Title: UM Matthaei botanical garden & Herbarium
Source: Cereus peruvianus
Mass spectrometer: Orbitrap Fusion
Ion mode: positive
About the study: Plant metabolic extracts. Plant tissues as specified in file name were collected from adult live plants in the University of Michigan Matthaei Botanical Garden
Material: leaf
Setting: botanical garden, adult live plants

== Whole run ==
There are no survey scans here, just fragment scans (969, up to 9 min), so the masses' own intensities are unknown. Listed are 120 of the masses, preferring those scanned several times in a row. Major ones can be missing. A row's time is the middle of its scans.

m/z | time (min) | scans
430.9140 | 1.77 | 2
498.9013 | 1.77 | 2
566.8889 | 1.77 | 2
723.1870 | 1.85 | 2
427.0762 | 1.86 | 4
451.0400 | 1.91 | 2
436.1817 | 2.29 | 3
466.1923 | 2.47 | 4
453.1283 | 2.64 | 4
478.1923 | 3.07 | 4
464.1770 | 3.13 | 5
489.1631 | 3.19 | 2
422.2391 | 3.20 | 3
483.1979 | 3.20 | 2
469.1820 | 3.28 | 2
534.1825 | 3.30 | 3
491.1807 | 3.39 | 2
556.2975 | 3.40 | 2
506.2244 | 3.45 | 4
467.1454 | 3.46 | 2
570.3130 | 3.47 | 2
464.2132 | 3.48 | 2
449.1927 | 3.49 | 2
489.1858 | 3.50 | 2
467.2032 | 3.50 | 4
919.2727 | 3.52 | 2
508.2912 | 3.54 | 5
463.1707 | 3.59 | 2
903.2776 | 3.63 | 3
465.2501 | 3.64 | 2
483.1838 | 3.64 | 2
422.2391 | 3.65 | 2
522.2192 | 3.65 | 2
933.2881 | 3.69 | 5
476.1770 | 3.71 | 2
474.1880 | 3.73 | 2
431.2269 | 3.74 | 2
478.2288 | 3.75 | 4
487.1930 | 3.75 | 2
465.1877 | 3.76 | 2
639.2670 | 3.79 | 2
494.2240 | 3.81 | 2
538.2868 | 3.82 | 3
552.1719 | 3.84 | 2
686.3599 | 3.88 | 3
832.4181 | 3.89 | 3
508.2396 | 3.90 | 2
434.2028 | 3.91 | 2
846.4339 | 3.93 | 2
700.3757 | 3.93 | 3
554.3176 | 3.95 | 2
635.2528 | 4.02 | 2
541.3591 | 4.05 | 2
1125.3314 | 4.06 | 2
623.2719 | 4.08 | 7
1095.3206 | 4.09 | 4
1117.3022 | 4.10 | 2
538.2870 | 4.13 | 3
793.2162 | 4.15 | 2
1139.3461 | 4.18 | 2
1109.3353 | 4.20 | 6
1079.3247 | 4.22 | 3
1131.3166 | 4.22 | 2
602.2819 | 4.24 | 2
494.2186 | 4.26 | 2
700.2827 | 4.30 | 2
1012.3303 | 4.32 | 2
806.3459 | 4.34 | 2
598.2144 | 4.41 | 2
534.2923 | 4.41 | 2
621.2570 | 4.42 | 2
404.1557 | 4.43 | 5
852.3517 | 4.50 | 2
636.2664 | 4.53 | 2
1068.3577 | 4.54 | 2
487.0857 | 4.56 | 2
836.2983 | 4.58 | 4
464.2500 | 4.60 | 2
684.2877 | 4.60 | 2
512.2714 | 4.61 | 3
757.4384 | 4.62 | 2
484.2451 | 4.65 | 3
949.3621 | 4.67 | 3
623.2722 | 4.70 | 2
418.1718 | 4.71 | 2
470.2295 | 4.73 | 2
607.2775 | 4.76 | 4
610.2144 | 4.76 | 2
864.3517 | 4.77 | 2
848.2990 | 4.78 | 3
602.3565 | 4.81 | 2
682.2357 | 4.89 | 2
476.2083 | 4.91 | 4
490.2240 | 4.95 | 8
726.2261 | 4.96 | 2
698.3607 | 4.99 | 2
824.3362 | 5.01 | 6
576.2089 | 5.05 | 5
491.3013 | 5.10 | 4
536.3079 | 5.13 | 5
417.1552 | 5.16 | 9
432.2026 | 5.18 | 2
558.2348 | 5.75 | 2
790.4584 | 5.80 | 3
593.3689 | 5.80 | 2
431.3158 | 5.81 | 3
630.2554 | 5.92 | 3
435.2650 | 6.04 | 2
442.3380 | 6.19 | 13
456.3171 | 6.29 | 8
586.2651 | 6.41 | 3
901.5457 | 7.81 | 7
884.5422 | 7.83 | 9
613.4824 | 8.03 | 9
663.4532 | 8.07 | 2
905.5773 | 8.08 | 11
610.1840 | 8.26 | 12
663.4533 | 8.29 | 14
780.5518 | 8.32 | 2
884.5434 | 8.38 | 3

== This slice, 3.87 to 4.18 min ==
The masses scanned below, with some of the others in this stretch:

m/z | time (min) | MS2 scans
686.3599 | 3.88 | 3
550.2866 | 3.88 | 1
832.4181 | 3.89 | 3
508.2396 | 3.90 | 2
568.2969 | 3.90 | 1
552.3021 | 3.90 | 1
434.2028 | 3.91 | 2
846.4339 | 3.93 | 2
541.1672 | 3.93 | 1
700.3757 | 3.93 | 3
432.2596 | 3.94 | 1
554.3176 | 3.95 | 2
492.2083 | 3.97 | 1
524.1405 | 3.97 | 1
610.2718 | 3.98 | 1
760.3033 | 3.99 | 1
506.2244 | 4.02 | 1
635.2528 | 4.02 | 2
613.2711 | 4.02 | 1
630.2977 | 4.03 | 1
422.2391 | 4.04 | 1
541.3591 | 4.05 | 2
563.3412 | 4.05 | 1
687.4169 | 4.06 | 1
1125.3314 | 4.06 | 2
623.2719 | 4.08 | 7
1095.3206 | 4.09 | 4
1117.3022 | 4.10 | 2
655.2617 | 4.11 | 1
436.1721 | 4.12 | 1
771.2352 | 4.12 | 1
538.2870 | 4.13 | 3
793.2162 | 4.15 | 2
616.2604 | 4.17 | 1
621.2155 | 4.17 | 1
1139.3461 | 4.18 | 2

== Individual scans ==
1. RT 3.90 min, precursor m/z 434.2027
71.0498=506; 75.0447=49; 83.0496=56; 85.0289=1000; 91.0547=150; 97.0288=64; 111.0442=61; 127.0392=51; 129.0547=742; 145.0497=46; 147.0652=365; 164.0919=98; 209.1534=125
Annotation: C19H32NO10+; most likely C19H28O10 as [M+NH4]+. No structure assigned.
Peak assignments:
m/z 71.0498 C4H7O+
m/z 75.0447 C3H7O2+
m/z 83.0496 C5H7O+
m/z 85.0289 C4H5O2+
m/z 91.0547 C7H7+
m/z 97.0288 C5H5O2+
m/z 111.0442 C6H7O2+
m/z 127.0392 C6H7O3+
m/z 129.0547 C6H9O3+
m/z 145.0497 C6H9O4+
m/z 147.0652 C6H11O4+
m/z 164.0919 C6H14NO4+
m/z 209.1534 C13H21O2+
Possible structures for C19H28O10 [M+NH4]+ (probability):
hydrangeifolin I, CC1OC(OCC2OC(OCc3ccccc3)C(O)C(O)C2O)C(O)C(O)C1O, p=15%
CC1OC(OC2C(OCc3ccccc3)OC(CO)C(O)C2O)C(O)C(O)C1O, p=12%
other, p=73%

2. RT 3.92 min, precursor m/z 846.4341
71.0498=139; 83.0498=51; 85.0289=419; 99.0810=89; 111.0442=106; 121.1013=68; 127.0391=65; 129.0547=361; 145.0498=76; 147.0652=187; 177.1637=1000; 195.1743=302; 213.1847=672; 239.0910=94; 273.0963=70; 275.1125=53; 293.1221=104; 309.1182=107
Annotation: By mass alone: 129.0547 C6H9O3+, 127.0391 C6H7O3+, 121.1013 C9H13+, 111.0442 C6H7O2+, 99.0810 C6H11O+, 85.0289 C4H5O2+, 83.0498 C5H7O+, 71.0498 C4H7O+.

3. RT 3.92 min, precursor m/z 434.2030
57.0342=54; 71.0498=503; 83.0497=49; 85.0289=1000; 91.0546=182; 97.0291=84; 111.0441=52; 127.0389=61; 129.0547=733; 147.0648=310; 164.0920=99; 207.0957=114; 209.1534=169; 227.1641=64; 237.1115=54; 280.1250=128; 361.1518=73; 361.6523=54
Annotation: C19H32NO10+; most likely C19H28O10 as [M+NH4]+. No structure assigned.
Peak assignments:
m/z 57.0342 C3H5O+
m/z 71.0498 C4H7O+
m/z 83.0497 C5H7O+
m/z 85.0289 C4H5O2+
m/z 91.0546 C7H7+
m/z 97.0291 C5H5O2+
m/z 111.0441 C6H7O2+
m/z 127.0389 C6H7O3+
m/z 129.0547 C6H9O3+
m/z 147.0648 C6H11O4+
m/z 164.0920 C6H14NO4+
m/z 209.1534 C13H21O2+
m/z 227.1641 C13H23O3+
m/z 237.1115 C13H17O4+
Possible structures for C19H28O10 [M+NH4]+ (probability):
hydrangeifolin I, CC1OC(OCC2OC(OCc3ccccc3)C(O)C(O)C2O)C(O)C(O)C1O, p=15%
CC1OC(OC2C(OCc3ccccc3)OC(CO)C(O)C2O)C(O)C(O)C1O, p=12%
other, p=73%

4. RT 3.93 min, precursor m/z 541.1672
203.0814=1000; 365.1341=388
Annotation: Tentative composition C23H29N2O13+. This ion alone may not settle the call.
Peak assignments:
m/z 203.0814 C11H11N2O2+
m/z 365.1341 C17H21N2O7+

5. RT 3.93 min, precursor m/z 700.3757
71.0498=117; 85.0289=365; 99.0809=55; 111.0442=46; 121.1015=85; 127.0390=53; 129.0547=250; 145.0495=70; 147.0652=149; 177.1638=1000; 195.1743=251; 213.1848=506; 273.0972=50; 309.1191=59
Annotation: C31H58NO16+; most likely C31H54O16 as [M+NH4]+. No structure assigned.
Peak assignments:
m/z 71.0498 C4H7O+
m/z 85.0289 C4H5O2+
m/z 99.0809 C6H11O+
m/z 111.0442 C6H7O2+
m/z 121.1015 C9H13+
m/z 127.0390 C6H7O3+
m/z 129.0547 C6H9O3+
m/z 145.0495 C6H9O4+
m/z 147.0652 C6H11O4+
m/z 177.1638 C13H21+
m/z 195.1743 C13H23O+
m/z 213.1848 C13H25O2+
m/z 273.0972 C12H17O7+
m/z 309.1191 C12H21O9+

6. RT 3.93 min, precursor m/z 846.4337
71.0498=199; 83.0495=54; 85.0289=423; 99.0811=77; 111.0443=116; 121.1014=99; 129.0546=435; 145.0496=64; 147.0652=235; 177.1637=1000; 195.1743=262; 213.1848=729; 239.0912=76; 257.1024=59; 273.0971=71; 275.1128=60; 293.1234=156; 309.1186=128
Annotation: By mass alone: 121.1014 C9H13+, 111.0443 C6H7O2+, 99.0811 C6H11O+, 85.0289 C4H5O2+, 83.0495 C5H7O+, 71.0498 C4H7O+.

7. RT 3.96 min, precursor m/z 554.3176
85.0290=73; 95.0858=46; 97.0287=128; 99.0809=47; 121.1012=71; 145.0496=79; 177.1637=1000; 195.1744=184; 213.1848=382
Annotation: C25H48NO12+; most likely C25H44O12 as [M+NH4]+. No structure assigned.
Peak assignments:
m/z 85.0290 C4H5O2+
m/z 95.0858 C7H11+
m/z 97.0287 C5H5O2+
m/z 99.0809 C6H11O+
m/z 121.1012 C9H13+
m/z 145.0496 C6H9O4+
m/z 177.1637 C13H21+
m/z 195.1744 C13H23O+
m/z 213.1848 C13H25O2+

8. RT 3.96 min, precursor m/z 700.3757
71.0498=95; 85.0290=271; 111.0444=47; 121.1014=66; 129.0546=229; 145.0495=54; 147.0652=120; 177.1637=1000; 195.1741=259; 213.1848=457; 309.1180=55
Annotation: C31H58NO16+; most likely C31H54O16 as [M+NH4]+. No structure assigned.
Peak assignments:
m/z 71.0498 C4H7O+
m/z 85.0290 C4H5O2+
m/z 111.0444 C6H7O2+
m/z 121.1014 C9H13+
m/z 129.0546 C6H9O3+
m/z 145.0495 C6H9O4+
m/z 147.0652 C6H11O4+
m/z 177.1637 C13H21+
m/z 195.1741 C13H23O+
m/z 213.1848 C13H25O2+
m/z 309.1180 C12H21O9+

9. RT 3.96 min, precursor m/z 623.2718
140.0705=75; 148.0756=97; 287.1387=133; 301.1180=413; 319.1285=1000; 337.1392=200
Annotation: Formula candidates: C35H38F3N2O5+, score 0.45.

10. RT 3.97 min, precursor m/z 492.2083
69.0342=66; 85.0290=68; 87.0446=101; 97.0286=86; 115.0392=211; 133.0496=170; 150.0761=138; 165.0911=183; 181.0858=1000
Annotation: [M+NH4]+ of C21H30O12; a weak lead is C=CCc1cc(OC)c(O)c(OC2OC(COC3OCC(O)(CO)C3O)C(O)C(O)C2O)c1 or something close to it.
Peak assignments:
m/z 69.0342 C4H5O+
m/z 85.0290 C4H5O2+
m/z 87.0446 C4H7O2+
m/z 97.0286 C5H5O2+
m/z 115.0392 C5H7O3+
m/z 133.0496 C5H9O4+
m/z 150.0761 C5H12NO4+
m/z 165.0911 C10H13O2+
m/z 181.0858 C10H13O3+

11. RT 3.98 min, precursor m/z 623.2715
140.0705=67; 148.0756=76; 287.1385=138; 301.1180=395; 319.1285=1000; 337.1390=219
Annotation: Formula candidates: C35H38F3N2O5+, score 0.42.

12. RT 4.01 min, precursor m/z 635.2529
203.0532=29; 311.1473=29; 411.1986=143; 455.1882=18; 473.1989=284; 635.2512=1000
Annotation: C26H44NaO16+; most likely C26H44O16 as [M+Na]+. No structure assigned.
Peak assignments:
m/z 203.0532 C6H12NaO6+
m/z 311.1473 C14H24NaO6+
m/z 411.1986 C19H32NaO8+
m/z 455.1882 C20H32NaO10+
m/z 473.1989 C20H34NaO11+
m/z 635.2512 precursor
Possible structures for C26H44O16 [M+Na]+ (probability):
CC(CC=CCC(C)C(CC(=O)O)OC1OC(CO)C(O)C(O)C1O)C(CC(=O)O)OC1OC(CO)C(O)C(O)C1O, p=19%
other, p=81%

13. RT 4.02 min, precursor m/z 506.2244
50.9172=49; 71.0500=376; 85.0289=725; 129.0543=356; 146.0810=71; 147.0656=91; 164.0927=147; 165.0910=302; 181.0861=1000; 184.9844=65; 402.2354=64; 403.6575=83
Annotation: [M+NH4]+ of C22H32O12; a weak lead is C=CCc1cc(OC)c(O)c(OC2OC(COC3OC(C)C(O)C(O)C3O)C(O)C(O)C2O)c1 or something close to it.
Peak assignments:
m/z 71.0500 C4H7O+
m/z 85.0289 C4H5O2+
m/z 129.0543 C6H9O3+
m/z 147.0656 C6H11O4+
m/z 164.0927 C6H14NO4+
m/z 165.0910 C10H13O2+
m/z 181.0861 C10H13O3+
Possible structures for C22H32O12 [M+NH4]+ (probability):
C=CCc1cc(OC)c(O)c(OC2OC(COC3OC(C)C(O)C(O)C3O)C(O)C(O)C2O)c1, p=16%
COc1cc(C=CCO)ccc1OC1OC(COC2OC(C)C(O)C(O)C2O)C(O)C(O)C1O, p=3%
other, p=81%

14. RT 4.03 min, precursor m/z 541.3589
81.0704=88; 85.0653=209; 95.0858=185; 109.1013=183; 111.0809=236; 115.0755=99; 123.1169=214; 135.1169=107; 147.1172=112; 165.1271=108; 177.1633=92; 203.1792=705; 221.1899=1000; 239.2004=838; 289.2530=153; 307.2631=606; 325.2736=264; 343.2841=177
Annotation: Tentative composition C26H53O11+.
Peak assignments:
m/z 81.0704 C6H9+
m/z 85.0653 C5H9O+
m/z 95.0858 C7H11+
m/z 109.1013 C8H13+
m/z 111.0809 C7H11O+
m/z 115.0755 C6H11O2+
m/z 123.1169 C9H15+
m/z 135.1169 C10H15+
m/z 147.1172 C11H15+
m/z 165.1271 C11H17O+
m/z 177.1633 C13H21+
m/z 203.1792 C15H23+
m/z 221.1899 C15H25O+
m/z 239.2004 C15H27O2+
m/z 289.2530 C20H33O+
m/z 343.2841 C20H39O4+

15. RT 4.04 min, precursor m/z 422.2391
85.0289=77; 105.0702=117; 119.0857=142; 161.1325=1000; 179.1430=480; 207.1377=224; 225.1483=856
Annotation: C19H36NO9+; most likely C19H32O9 as [M+NH4]+. No structure assigned.
Peak assignments:
m/z 85.0289 C4H5O2+
m/z 105.0702 C8H9+
m/z 119.0857 C9H11+
m/z 161.1325 C12H17+
m/z 179.1430 C12H19O+
m/z 207.1377 C13H19O2+
m/z 225.1483 C13H21O3+

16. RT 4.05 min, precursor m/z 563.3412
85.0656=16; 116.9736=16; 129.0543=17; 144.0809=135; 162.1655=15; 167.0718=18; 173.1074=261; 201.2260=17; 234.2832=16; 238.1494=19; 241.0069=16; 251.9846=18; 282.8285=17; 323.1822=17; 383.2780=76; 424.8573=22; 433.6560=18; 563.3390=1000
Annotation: Mass differences fit C6H12O6 to 383.2780. By mass alone: 173.1074 C11H13N2+, 144.0809 C10H10N+, 85.0656 C5H9O+.

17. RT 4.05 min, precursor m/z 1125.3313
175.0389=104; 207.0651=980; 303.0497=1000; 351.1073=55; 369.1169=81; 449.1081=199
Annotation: Composition C50H61O29+; not identified further.
Peak assignments:
m/z 175.0389 C10H7O3+
m/z 207.0651 C11H11O4+
m/z 303.0497 C15H11O7+
m/z 351.1073 C17H19O8+
m/z 369.1169 C17H21O9+
m/z 449.1081 C21H21O11+

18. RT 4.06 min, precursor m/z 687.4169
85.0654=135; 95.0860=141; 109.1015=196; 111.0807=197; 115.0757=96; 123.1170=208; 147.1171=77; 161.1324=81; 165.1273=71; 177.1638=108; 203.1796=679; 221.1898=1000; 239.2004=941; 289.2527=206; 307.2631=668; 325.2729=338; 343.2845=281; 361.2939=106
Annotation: Formula candidates: C32H63O15+, score 0.52; C43H60O5P+, score 0.11. If right, neutral C32H62O15, [M+H]+. Assuming C32H63O15+: fragment formulas: 361.2939 C20H41O5+, 343.2845 C20H39O4+, 325.2729 C20H37O3+, 307.2631 C20H35O2+, 289.2527 C20H33O+, 239.2004 C15H27O2+, 221.1898 C15H25O+, 203.1796 C15H23+, 177.1638 C13H21+, 165.1273 C11H17O+, 161.1324 C12H17+, 147.1171 C11H15+, 123.1170 C9H15+, 115.0757 C6H11O2+, 111.0807 C7H11O+, 109.1015 C8H13+, 95.0860 C7H11+, 85.0654 C5H9O+.

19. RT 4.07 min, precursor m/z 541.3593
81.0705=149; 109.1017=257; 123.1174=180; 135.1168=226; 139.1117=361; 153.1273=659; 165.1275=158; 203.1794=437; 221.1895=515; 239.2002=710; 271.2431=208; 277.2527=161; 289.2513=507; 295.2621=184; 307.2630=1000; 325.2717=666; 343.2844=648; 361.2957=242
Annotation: Tentative composition C26H53O11+.
Peak assignments:
m/z 81.0705 C6H9+
m/z 109.1017 C8H13+
m/z 123.1174 C9H15+
m/z 135.1168 C10H15+
m/z 139.1117 C9H15O+
m/z 153.1273 C10H17O+
m/z 165.1275 C11H17O+
m/z 203.1794 C15H23+
m/z 221.1895 C15H25O+
m/z 239.2002 C15H27O2+
m/z 271.2431 C20H31+
m/z 277.2527 C19H33O+
m/z 295.2621 C19H35O2+
m/z 343.2844 C20H39O4+
m/z 361.2957 C20H41O5+

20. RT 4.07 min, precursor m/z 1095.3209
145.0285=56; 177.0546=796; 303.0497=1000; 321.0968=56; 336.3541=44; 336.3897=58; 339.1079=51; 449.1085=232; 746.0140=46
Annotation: C49H59O28+; most likely C49H58O28 as [M+H]+. No structure assigned. Class: Flavonoids.
Peak assignments:
m/z 145.0285 C9H5O2+
m/z 177.0546 C10H9O3+
m/z 303.0497 C15H11O7+
m/z 321.0968 C16H17O7+
m/z 339.1079 C16H19O8+
m/z 449.1085 C21H21O11+

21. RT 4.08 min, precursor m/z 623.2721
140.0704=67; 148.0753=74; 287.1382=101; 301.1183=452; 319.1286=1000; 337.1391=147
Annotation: Tentative composition C32H39N4O9+. This scan alone may not settle the call.
Peak assignments:
m/z 140.0704 C7H10NO2+
m/z 148.0753 C9H10NO+
m/z 287.1382 C16H19N2O3+
m/z 301.1183 C16H17N2O4+
m/z 319.1286 C16H19N2O5+
m/z 337.1391 C16H21N2O6+

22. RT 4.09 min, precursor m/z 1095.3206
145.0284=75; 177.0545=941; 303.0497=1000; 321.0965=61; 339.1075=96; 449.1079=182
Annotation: Composition C49H59O28+; not identified further.
Peak assignments:
m/z 145.0284 C9H5O2+
m/z 177.0545 C10H9O3+
m/z 303.0497 C15H11O7+
m/z 321.0965 C16H17O7+
m/z 339.1075 C16H19O8+
m/z 449.1079 C21H21O11+

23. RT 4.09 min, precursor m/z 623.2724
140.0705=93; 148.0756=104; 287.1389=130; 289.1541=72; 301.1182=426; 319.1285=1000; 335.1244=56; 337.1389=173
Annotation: Tentative composition C32H39N4O9+. This scan alone may not settle the call.
Peak assignments:
m/z 140.0705 C7H10NO2+
m/z 148.0756 C9H10NO+
m/z 287.1389 C16H19N2O3+
m/z 289.1541 C16H21N2O3+
m/z 301.1182 C16H17N2O4+
m/z 319.1285 C16H19N2O5+
m/z 335.1244 C16H19N2O6+
m/z 337.1389 C16H21N2O6+

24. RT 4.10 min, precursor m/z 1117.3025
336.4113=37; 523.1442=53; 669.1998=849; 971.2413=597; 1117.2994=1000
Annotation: Comes out with scan 20, and together they fit one molecule, C49H58O28, as [M+H]+ there and [M+Na]+ here. So this ion is probably C49H58NaO28+.
Peak assignments:
m/z 971.2413 C43H48NaO24+
m/z 1117.2994 precursor

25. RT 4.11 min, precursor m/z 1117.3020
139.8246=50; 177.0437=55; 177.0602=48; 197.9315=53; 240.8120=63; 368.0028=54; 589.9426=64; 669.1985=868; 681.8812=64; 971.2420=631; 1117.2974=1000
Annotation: Comes out with scan 20, and the two masses fit one molecule, C49H58O28, as [M+H]+ there and [M+Na]+ here. So this ion is probably C49H58NaO28+.
Peak assignments:
m/z 971.2420 C43H48NaO24+
m/z 1117.2974 precursor
Possible structures for C49H58O28 [M+Na]+ (probability):
COc1cc(C=CC(=O)OCC2OC(Oc3cc(O)c4c(=O)c(OC5OC(COC6OC(C)C(O)C(O)C6O)C(OC6OC(CO)C(O)C(O)C6O)C(O)C5O)c(-c5ccc(O)cc5)oc4c3)C(O)C(O)C2O)ccc1O, p=20%
COc1cc(C=CC(=O)OC2C(OC3C(Oc4cc(O)c5c(=O)c(OC6OC(COC7OC(C)C(O)C(O)C7O)C(O)C(O)C6O)c(-c6ccc(O)cc6)oc5c4)OC(CO)C(O)C3O)OC(CO)C(O)C2O)ccc1O, p=7%
COc1cc(C=CC(=O)OC2C(O)C(CO)OC(Oc3cc(O)c4c(=O)c(OC5OC(COC6OC(C)C(O)C(O)C6O)C(OC6OC(CO)C(O)C(O)C6O)C(O)C5O)c(-c5ccc(O)cc5)oc4c3)C2O)ccc1O, p=4%
other, p=69%

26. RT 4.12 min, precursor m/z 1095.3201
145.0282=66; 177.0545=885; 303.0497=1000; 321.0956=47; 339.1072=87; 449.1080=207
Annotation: Composition C49H59O28+; not identified further.
Peak assignments:
m/z 145.0282 C9H5O2+
m/z 177.0545 C10H9O3+
m/z 303.0497 C15H11O7+
m/z 321.0956 C16H17O7+
m/z 339.1072 C16H19O8+
m/z 449.1080 C21H21O11+

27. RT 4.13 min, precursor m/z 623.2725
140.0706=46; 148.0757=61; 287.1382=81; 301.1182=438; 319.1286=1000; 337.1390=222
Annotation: Tentative composition C32H39N4O9+. This scan alone may not settle the call.
Peak assignments:
m/z 140.0706 C7H10NO2+
m/z 148.0757 C9H10NO+
m/z 287.1382 C16H19N2O3+
m/z 301.1182 C16H17N2O4+
m/z 319.1286 C16H19N2O5+
m/z 337.1390 C16H21N2O6+

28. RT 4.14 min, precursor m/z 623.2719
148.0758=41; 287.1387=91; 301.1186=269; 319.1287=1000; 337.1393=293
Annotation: Tentative composition C32H39N4O9+. This scan alone may not settle the call.
Peak assignments:
m/z 148.0758 C9H10NO+
m/z 287.1387 C16H19N2O3+
m/z 301.1186 C16H17N2O4+
m/z 319.1287 C16H19N2O5+
m/z 337.1393 C16H21N2O6+

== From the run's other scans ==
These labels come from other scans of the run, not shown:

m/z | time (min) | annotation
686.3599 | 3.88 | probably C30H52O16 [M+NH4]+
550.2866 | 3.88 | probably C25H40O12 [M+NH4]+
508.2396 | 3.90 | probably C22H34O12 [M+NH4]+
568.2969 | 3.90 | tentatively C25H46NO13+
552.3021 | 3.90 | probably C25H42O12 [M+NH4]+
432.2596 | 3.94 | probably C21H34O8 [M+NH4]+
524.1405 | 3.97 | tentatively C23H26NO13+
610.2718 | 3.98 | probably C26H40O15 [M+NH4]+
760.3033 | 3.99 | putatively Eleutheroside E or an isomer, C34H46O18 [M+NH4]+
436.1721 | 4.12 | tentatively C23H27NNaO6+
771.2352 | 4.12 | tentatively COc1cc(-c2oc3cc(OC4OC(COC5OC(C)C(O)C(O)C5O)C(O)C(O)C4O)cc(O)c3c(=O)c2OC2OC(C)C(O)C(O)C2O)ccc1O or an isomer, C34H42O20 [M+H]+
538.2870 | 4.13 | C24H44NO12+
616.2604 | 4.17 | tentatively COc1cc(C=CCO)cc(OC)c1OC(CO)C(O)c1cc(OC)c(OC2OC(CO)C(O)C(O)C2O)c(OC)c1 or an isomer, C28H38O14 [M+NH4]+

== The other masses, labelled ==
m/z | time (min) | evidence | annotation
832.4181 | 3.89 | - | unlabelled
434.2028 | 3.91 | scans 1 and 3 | probably C19H28O10 [M+NH4]+
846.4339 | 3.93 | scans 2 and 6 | unlabelled
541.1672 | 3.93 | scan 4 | tentatively C23H29N2O13+
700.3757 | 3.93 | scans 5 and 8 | probably C31H54O16 [M+NH4]+
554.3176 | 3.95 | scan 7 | probably C25H44O12 [M+NH4]+
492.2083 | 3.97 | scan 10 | tentatively C=CCc1cc(OC)c(O)c(OC2OC(COC3OCC(O)(CO)C3O)C(O)C(O)C2O)c1 or an isomer, C21H30O12 [M+NH4]+
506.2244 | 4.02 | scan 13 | tentatively C=CCc1cc(OC)c(O)c(OC2OC(COC3OC(C)C(O)C(O)C3O)C(O)C(O)C2O)c1 or an isomer, C22H32O12 [M+NH4]+
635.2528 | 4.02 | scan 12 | probably C26H44O16 [M+Na]+
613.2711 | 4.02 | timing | probably [M+H]+ of the molecule that gives 635.2528 (C26H44O16)
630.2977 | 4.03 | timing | probably [M+NH4]+ of the molecule that gives 635.2528 (C26H44O16)
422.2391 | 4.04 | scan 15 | probably C19H32O9 [M+NH4]+
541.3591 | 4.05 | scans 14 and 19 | tentatively C26H53O11+
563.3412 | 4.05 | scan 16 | unlabelled
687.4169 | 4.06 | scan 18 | unlabelled
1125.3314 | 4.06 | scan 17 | C50H61O29+
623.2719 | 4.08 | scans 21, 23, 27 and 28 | tentatively C32H39N4O9+
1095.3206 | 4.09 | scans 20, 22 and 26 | probably C49H58O28 [M+H]+
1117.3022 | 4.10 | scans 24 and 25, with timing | probably [M+Na]+ of the molecule that gives 1095.3206 (C49H58O28)
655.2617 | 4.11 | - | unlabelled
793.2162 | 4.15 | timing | probably [M+Na]+ of the molecule that gives 771.2352 (C34H42O20)
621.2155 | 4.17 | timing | probably [M+Na]+ of the molecule that gives 616.2604 (C28H38O14)
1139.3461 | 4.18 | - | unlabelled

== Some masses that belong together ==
- At 4.02 min, 3 masses probably come from one molecule, C26H44O16: 635.2528 [M+Na]+, 613.2711 [M+H]+ and 630.2977 [M+NH4]+.
- At 4.09 min, 2 masses probably come from one molecule, C49H58O28: 1095.3206 [M+H]+ and 1117.3022 [M+Na]+.
- At 4.12 min, 2 masses probably come from one molecule, tentatively COc1cc(-c2oc3cc(OC4OC(COC5OC(C)C(O)C(O)C5O)C(O)C(O)C4O)cc(O)c3c(=O)c2OC2OC(C)C(O)C(O)C2O)ccc1O or an isomer (C34H42O20): 771.2352 [M+H]+ and 793.2162 [M+Na]+.
- At 4.17 min, 2 masses probably come from one molecule, tentatively COc1cc(C=CCO)cc(OC)c1OC(CO)C(O)c1cc(OC)c(OC2OC(CO)C(O)C(O)C2O)c(OC)c1 or an isomer (C28H38O14): 616.2604 [M+NH4]+ and 621.2155 [M+Na]+.